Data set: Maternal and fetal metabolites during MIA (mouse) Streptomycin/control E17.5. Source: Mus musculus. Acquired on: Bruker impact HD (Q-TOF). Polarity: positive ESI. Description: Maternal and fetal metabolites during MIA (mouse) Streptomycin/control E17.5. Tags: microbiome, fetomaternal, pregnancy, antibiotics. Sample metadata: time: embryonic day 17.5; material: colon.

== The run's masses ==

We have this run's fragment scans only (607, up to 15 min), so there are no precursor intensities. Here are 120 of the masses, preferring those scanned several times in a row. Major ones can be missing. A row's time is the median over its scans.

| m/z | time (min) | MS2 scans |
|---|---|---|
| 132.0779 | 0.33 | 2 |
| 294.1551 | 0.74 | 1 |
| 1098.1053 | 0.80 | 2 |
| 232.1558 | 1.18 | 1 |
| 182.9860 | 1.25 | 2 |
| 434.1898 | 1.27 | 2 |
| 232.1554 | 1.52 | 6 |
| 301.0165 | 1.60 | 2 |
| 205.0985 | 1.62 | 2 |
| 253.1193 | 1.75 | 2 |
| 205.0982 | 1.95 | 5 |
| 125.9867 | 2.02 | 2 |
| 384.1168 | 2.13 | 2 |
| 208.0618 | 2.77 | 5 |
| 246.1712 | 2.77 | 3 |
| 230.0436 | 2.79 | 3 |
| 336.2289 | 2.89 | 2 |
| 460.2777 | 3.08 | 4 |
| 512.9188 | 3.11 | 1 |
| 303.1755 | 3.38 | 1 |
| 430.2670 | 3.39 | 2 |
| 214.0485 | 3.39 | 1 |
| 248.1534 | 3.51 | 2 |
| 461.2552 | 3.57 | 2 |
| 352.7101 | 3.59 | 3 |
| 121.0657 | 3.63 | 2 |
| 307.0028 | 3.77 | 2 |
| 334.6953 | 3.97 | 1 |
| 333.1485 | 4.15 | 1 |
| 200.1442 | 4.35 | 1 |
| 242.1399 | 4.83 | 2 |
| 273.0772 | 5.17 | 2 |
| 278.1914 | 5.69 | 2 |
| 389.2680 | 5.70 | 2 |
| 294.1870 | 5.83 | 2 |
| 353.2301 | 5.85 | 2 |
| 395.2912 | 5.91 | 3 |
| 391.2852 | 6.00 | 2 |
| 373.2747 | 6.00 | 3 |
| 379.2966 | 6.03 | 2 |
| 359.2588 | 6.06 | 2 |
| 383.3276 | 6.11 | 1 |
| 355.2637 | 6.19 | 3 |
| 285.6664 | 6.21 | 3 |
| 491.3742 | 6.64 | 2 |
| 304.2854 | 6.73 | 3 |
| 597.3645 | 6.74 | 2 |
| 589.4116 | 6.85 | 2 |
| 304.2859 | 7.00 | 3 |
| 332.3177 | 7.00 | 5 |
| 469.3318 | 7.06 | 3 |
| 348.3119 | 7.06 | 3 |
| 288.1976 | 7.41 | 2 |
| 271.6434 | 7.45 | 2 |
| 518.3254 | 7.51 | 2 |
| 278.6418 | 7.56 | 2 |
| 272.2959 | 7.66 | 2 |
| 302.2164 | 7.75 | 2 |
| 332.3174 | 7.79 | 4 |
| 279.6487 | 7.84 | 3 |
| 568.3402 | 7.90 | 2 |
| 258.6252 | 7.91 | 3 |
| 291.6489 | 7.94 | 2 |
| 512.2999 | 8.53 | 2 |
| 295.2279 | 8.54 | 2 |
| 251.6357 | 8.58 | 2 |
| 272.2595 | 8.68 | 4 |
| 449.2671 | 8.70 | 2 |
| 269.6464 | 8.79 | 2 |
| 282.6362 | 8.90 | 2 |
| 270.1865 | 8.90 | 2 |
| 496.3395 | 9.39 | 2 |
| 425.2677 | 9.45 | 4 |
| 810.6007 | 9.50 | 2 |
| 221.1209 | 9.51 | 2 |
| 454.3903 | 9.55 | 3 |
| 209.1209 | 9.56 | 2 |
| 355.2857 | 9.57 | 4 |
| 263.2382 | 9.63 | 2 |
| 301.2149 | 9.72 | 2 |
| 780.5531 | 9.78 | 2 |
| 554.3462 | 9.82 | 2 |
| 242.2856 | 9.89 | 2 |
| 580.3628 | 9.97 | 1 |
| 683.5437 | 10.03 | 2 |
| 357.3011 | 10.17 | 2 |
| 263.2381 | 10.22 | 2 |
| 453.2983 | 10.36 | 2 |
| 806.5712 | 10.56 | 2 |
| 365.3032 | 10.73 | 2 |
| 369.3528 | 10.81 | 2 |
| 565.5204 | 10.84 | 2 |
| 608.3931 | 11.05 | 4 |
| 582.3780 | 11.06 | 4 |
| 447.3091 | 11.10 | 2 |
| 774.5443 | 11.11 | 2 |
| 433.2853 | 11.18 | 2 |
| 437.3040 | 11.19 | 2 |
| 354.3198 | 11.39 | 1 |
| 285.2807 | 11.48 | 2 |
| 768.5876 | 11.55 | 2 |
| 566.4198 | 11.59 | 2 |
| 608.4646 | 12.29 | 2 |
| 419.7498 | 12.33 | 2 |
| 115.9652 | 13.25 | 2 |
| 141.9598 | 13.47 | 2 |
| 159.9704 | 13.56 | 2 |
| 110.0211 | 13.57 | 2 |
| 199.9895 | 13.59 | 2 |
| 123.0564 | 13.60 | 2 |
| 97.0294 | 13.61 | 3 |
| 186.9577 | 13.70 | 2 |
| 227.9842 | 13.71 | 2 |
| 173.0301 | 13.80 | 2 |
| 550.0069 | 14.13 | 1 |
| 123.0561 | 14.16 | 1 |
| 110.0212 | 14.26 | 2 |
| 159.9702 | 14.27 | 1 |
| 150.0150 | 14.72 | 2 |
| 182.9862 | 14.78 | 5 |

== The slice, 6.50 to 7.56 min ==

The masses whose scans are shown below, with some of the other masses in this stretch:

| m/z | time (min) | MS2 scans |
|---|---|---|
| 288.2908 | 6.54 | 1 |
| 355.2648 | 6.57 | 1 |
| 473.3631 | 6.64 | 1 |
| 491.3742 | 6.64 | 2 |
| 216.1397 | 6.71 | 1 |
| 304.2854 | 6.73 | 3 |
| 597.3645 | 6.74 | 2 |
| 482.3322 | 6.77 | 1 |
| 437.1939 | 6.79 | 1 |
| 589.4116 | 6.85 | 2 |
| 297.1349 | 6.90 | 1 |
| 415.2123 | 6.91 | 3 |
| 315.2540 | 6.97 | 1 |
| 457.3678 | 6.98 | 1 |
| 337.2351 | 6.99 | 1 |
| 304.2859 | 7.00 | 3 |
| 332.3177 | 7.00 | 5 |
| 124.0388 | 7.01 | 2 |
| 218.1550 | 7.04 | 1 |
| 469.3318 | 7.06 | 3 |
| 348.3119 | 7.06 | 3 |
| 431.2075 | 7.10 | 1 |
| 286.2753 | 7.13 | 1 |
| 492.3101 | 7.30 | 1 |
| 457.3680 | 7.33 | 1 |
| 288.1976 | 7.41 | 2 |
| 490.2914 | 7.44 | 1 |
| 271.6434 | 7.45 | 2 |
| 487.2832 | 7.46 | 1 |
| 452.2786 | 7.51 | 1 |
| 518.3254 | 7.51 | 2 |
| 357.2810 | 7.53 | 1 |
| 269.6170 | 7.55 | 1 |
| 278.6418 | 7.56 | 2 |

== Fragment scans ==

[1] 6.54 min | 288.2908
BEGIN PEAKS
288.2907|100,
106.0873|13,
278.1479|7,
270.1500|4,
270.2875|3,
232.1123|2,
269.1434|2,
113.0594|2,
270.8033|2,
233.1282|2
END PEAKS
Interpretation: Ion formula probably C17H38NO2+.

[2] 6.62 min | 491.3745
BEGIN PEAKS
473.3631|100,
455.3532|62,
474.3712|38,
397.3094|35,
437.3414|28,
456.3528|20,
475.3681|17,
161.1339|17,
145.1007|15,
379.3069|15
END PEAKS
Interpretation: C30H51O5+; most likely C30H50O5 as [M+H]+. No structure assigned. (p = 0.87).
Annotated peaks: 161.1339 C12H17+; 437.3414 C30H45O2+ (3 H2O lost); 455.3532 C30H47O3+ (2 H2O lost); 473.3631 C30H49O4+ (H2O lost)

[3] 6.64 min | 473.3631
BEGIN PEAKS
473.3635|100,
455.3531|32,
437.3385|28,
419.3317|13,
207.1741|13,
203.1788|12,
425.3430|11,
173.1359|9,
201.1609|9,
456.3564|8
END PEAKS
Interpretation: Comes out with scan 2, and together they fit one molecule, C30H50O5, as [M+H]+ there and [M+H-H2O]+ here. The ion is then C30H49O4+.
Annotated peaks: 207.1741 C14H23O+; 419.3317 C30H43O+ (3 H2O lost); 425.3430 C29H45O2+ (CH4O2 lost); 455.3531 C30H47O3+ (H2O lost); 473.3635 precursor

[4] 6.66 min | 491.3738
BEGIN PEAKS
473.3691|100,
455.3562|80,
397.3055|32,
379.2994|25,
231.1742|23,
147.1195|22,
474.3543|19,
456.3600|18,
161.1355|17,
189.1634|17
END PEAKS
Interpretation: Losses from the precursor: 2 H2O to 455.3562.

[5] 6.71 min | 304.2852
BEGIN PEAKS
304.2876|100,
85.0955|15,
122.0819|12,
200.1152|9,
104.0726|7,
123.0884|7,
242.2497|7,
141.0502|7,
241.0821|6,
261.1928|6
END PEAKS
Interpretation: Ion formula probably C17H38NO3+.

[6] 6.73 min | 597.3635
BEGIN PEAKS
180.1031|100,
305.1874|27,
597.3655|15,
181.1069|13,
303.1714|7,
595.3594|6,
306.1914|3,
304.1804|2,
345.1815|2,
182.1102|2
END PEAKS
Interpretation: [M+H]+ of C33H48N4O6, probably Stercobilinogen, CCC1C(=O)NC(Cc2[nH]c(Cc3[nH]c(CC4NC(=O)C(C)C4CC)c(C)c3CCC(=O)O)c(CCC(=O)O)c2C)C1C. (p = 0.72). Class: Tetrapyrroles and derivatives.
Annotated peaks: 180.1031 C10H14NO2+; 303.1714 C17H23N2O3+; 305.1874 C17H25N2O3+; 597.3655 precursor
Candidates for C33H48N4O6 [M+H]+, with the chance of each: Stercobilinogen, CCC1C(=O)NC(Cc2[nH]c(Cc3[nH]c(CC4NC(=O)C(C)C4CC)c(C)c3CCC(=O)O)c(CCC(=O)O)c2C)C1C 72%; something else 28%

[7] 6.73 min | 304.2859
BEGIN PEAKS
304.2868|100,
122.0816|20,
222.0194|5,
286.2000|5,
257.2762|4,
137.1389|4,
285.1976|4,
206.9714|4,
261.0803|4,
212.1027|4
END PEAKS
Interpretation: Ion formula probably C17H38NO3+. This scan alone may not settle the call.

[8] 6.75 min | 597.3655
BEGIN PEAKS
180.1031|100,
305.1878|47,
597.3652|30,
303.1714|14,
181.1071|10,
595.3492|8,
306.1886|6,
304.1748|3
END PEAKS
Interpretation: [M+H]+ of C33H48N4O6, probably Stercobilinogen, CCC1C(=O)NC(Cc2[nH]c(Cc3[nH]c(CC4NC(=O)C(C)C4CC)c(C)c3CCC(=O)O)c(CCC(=O)O)c2C)C1C. (p = 0.72). Class: Tetrapyrroles and derivatives.
Annotated peaks: 180.1031 C10H14NO2+; 303.1714 C17H23N2O3+; 305.1878 C17H25N2O3+; 597.3652 precursor
Candidates for C33H48N4O6 [M+H]+, with the chance of each: Stercobilinogen, CCC1C(=O)NC(Cc2[nH]c(Cc3[nH]c(CC4NC(=O)C(C)C4CC)c(C)c3CCC(=O)O)c(CCC(=O)O)c2C)C1C 72%; something else 28%

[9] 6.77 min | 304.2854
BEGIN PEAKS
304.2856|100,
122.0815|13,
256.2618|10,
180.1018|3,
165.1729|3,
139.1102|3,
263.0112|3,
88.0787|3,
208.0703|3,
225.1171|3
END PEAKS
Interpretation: Ion formula probably C17H38NO3+.

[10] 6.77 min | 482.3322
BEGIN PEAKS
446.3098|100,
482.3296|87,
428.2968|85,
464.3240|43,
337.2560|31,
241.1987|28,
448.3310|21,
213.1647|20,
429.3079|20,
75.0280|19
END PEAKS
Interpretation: Candidate ion formulas, none certain: C27H48NO4S+ 0.54. Top candidate: [M+H]+ of C27H47NO4S. Under C27H48NO4S+: assigned ions: 464.3240 C27H46NO3S+, 446.3098 C27H44NO2S+, 429.3079 C24H45O4S+, 213.1647 C16H21+, 75.0280 C3H7S+. Losses from the precursor: H2O to 464.3240.

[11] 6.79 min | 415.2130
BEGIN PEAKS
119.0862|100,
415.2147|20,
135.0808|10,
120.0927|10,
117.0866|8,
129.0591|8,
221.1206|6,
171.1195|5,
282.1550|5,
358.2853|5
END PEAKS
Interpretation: C24H31O6+; most likely C24H30O6 as [M+H]+. No structure assigned. (p = 0.78).
Annotated peaks: 119.0862 C9H11+; 135.0808 C9H11O+; 221.1206 C13H17O3+; 415.2147 precursor
Candidates for C24H30O6 [M+H]+, with the chance of each: Austinoneol, C=C1C2(C)CC3=C(C)C4(C=CC(=O)OC4(C)C)CCC3(C)C1(C(=O)OC)C(=O)C2O 10%; something else 90%

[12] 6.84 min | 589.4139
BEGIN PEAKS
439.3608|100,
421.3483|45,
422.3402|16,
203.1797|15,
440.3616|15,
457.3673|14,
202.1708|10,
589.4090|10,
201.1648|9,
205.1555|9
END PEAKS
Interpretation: Ion formula probably C35H57O7+. This scan alone may not settle the call. (p = 0.79).
Annotated peaks: 201.1648 C15H21+; 203.1797 C15H23+; 421.3483 C30H45O+; 439.3608 C30H47O2+; 457.3673 C30H49O3+; 589.4090 precursor

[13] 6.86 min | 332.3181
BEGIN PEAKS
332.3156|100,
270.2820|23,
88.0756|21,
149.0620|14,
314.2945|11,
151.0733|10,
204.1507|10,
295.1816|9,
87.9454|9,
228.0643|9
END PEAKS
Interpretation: Ion formula probably C19H42NO3+. This scan alone may not settle the call.

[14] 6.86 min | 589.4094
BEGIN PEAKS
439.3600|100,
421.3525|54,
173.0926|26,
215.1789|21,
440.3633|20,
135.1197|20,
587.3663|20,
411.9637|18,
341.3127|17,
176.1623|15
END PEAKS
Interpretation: Ion formula probably C35H57O7+. Some main peaks are unassigned, so the spectrum may be mixed.

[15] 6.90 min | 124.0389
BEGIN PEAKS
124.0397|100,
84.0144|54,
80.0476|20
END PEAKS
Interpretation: Ion formula probably C6H6NO2+. This scan alone may not settle the call.

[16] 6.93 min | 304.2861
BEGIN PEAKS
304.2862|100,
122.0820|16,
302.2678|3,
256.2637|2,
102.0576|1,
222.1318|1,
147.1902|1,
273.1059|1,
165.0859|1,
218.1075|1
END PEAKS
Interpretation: Ion formula probably C17H38NO3+. (p = 0.54).
Annotated peaks: 122.0820 C4H12NO3+; 256.2637 C16H34NO+ (CH4O2 lost); 304.2862 precursor

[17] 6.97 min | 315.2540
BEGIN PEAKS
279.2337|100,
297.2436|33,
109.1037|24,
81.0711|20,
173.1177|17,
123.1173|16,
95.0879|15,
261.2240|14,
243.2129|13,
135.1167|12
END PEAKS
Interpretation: Ion formula C18H35O4+; adduct and structure open. (p = 1.00).
Annotated peaks: 81.0711 C6H9+; 123.1173 C9H15+; 135.1167 C10H15+; 173.1177 C9H17O3+; 243.2129 C18H27+; 261.2240 C18H29O+ (3 H2O lost); 279.2337 C18H31O2+ (2 H2O lost); 297.2436 C18H33O3+ (H2O lost)

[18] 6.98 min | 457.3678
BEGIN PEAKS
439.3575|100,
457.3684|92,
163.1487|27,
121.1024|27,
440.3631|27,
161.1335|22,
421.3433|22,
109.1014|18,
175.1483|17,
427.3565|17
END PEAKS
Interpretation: C30H49O3+; most likely C30H48O3 as [M+H]+. No structure assigned. (p = 0.84).
Annotated peaks: 109.1014 C8H13+; 121.1024 C9H13+; 161.1335 C12H17+; 163.1487 C12H19+; 175.1483 C13H19+; 427.3565 C29H47O2+ (CH2O lost); 439.3575 C30H47O2+ (H2O lost); 457.3684 precursor

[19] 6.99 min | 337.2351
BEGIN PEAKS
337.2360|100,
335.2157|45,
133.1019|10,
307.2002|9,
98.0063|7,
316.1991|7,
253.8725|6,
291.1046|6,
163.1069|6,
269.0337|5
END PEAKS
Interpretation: Ion formula C18H34NaO4+; adduct and structure open. This ion alone may not settle the call.

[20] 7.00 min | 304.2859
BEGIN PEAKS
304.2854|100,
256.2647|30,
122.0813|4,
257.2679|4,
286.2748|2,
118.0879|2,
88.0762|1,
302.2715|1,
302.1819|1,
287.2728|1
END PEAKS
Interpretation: [M+H]+ of C17H37NO3; a weak lead is N,N-bis(2-hydroxyethyl)tridecan-1-amine oxide, CCCCCCCCCCCCC[N+]([O-])(CCO)CCO or something close to it. (p = 0.52). Class: Organonitrogen compounds.
Annotated peaks: 118.0879 C5H12NO2+; 122.0813 C4H12NO3+; 256.2647 C16H34NO+ (CH4O2 lost); 286.2748 C17H36NO2+ (H2O lost); 304.2854 precursor
Candidates for C17H37NO3 [M+H]+, with the chance of each: N,N-bis(2-hydroxyethyl)tridecan-1-amine oxide, CCCCCCCCCCCCC[N+]([O-])(CCO)CCO 40%; something else 60%

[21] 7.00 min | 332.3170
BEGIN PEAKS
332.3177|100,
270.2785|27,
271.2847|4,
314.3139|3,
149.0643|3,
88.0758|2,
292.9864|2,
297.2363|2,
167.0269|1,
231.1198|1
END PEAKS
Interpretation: Ion formula probably C19H42NO3+.

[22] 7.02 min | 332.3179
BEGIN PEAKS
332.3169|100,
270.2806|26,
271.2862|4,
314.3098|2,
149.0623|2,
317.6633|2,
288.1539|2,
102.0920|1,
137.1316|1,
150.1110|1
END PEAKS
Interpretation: Ion formula probably C19H42NO3+. (p = 0.53).
Annotated peaks: 102.0920 C5H12NO+; 270.2806 C17H36NO+ (C2H6O2 lost); 314.3098 C19H40NO2+ (H2O lost); 332.3169 precursor

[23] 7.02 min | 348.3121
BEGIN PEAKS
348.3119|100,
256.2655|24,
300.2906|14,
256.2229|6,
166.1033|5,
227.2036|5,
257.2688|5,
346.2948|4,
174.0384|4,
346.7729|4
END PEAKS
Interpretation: Candidate ion formulas, none certain: C19H42NO4+ 0.11.

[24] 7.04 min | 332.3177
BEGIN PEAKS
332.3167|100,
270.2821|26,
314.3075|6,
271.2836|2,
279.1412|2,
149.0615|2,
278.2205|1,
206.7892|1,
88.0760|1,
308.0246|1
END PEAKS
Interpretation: Ion formula probably C19H42NO3+. (p = 0.55).
Annotated peaks: 88.0760 C4H10NO+; 270.2821 C17H36NO+ (C2H6O2 lost); 314.3075 C19H40NO2+ (H2O lost); 332.3167 precursor

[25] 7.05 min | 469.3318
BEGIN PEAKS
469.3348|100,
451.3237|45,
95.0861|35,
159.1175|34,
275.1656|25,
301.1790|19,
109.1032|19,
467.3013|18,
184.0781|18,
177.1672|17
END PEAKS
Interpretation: Ion formula C30H45O4+; adduct and structure open.

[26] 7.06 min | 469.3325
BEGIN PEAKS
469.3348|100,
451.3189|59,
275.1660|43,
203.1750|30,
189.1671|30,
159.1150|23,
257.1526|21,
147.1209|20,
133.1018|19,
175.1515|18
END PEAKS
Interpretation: Ion formula C30H45O4+; adduct and structure open.

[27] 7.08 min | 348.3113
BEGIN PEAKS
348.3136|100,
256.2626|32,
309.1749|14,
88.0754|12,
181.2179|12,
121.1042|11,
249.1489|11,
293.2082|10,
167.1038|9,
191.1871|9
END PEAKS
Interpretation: Ion formula probably C19H42NO4+.

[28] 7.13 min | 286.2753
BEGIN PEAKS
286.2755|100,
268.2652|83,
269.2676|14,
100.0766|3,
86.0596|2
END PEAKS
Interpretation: C17H36NO2+; most likely C17H35NO2 as [M+H]+. No structure assigned. (p = 0.91).
Annotated peaks: 268.2652 C17H34NO+ (H2O lost); 286.2755 precursor

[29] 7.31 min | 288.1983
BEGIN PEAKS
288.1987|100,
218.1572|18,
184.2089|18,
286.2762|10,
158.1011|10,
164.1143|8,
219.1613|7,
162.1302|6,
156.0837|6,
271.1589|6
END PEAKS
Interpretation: Ion formula probably C18H26NO2+. This scan alone may not settle the call.

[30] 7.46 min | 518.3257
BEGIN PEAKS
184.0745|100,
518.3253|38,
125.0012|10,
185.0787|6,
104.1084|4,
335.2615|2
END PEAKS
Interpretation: LPC 18:3, C26H48NO7P, [M+H]+; lysophosphatidylcholine by its class-specific fragments. Double-bond position and branching are not determined.
Annotated peaks: 125.0012 C2H6O4P+; 184.0745 C5H15NO4P+; 518.3253 precursor

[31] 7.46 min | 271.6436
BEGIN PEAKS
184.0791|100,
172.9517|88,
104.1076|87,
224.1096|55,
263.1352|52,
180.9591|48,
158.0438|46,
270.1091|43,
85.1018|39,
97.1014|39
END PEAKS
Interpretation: No annotation.

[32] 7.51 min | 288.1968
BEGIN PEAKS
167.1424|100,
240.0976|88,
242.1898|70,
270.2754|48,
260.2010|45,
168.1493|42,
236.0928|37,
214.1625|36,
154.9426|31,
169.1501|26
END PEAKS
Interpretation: Ion formula probably C18H26NO2+.

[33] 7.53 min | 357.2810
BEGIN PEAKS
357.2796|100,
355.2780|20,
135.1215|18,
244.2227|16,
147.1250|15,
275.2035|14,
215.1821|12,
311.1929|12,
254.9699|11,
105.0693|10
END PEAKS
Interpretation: Ion formula probably C24H37O2+. This scan alone may not settle the call.

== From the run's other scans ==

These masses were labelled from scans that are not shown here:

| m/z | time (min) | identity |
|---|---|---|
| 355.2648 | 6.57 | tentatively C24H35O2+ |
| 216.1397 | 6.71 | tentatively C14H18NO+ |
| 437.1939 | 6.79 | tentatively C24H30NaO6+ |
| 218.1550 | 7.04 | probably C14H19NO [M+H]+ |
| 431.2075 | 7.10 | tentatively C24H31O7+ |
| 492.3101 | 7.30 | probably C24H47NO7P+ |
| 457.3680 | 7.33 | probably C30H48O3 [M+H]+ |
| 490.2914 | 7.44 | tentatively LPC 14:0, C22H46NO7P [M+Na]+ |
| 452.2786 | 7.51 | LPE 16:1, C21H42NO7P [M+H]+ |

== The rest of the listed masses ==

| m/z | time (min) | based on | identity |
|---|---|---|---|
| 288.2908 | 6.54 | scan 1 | tentatively C17H38NO2+ |
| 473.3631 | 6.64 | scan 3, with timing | probably [M+H-H2O]+ of the molecule that gives 491.3742 (C30H50O5) |
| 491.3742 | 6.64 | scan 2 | probably C30H50O5 [M+H]+ |
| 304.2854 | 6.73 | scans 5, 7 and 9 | tentatively C17H38NO3+ |
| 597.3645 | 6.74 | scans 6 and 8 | likely Stercobilinogen, C33H48N4O6 [M+H]+ |
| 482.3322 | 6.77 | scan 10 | not assigned |
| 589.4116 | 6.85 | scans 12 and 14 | tentatively C35H57O7+ |
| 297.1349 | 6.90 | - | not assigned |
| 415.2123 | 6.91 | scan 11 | probably C24H30O6 [M+H]+ |
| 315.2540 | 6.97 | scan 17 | C18H35O4+ |
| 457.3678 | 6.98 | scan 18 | probably C30H48O3 [M+H]+ |
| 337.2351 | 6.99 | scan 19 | probably C18H34NaO4+ |
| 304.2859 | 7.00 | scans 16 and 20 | tentatively N,N-bis(2-hydroxyethyl)tridecan-1-amine oxide or an isomer, C17H37NO3 [M+H]+, usually a lab contaminant |
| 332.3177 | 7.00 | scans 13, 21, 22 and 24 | tentatively C19H42NO3+ |
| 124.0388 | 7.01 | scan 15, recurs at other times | tentatively C6H6NO2+ (perhaps background, or a peak's tail) |
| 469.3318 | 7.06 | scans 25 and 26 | probably C30H45O4+ |
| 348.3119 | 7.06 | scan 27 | tentatively C19H42NO4+ |
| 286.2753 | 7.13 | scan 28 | probably C17H35NO2 [M+H]+ |
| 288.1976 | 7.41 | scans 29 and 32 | tentatively C18H26NO2+ |
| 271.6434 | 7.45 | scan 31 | not assigned |
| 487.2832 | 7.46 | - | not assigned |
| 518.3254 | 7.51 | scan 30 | LPC 18:3, C26H48NO7P [M+H]+ |
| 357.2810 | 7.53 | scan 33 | tentatively C24H37O2+ |
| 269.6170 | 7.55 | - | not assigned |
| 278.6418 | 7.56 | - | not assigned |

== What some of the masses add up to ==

- At 6.64 min, 2 masses probably come from one molecule, C30H50O5: 491.3742 [M+H]+ and 473.3631 [M+H-H2O]+.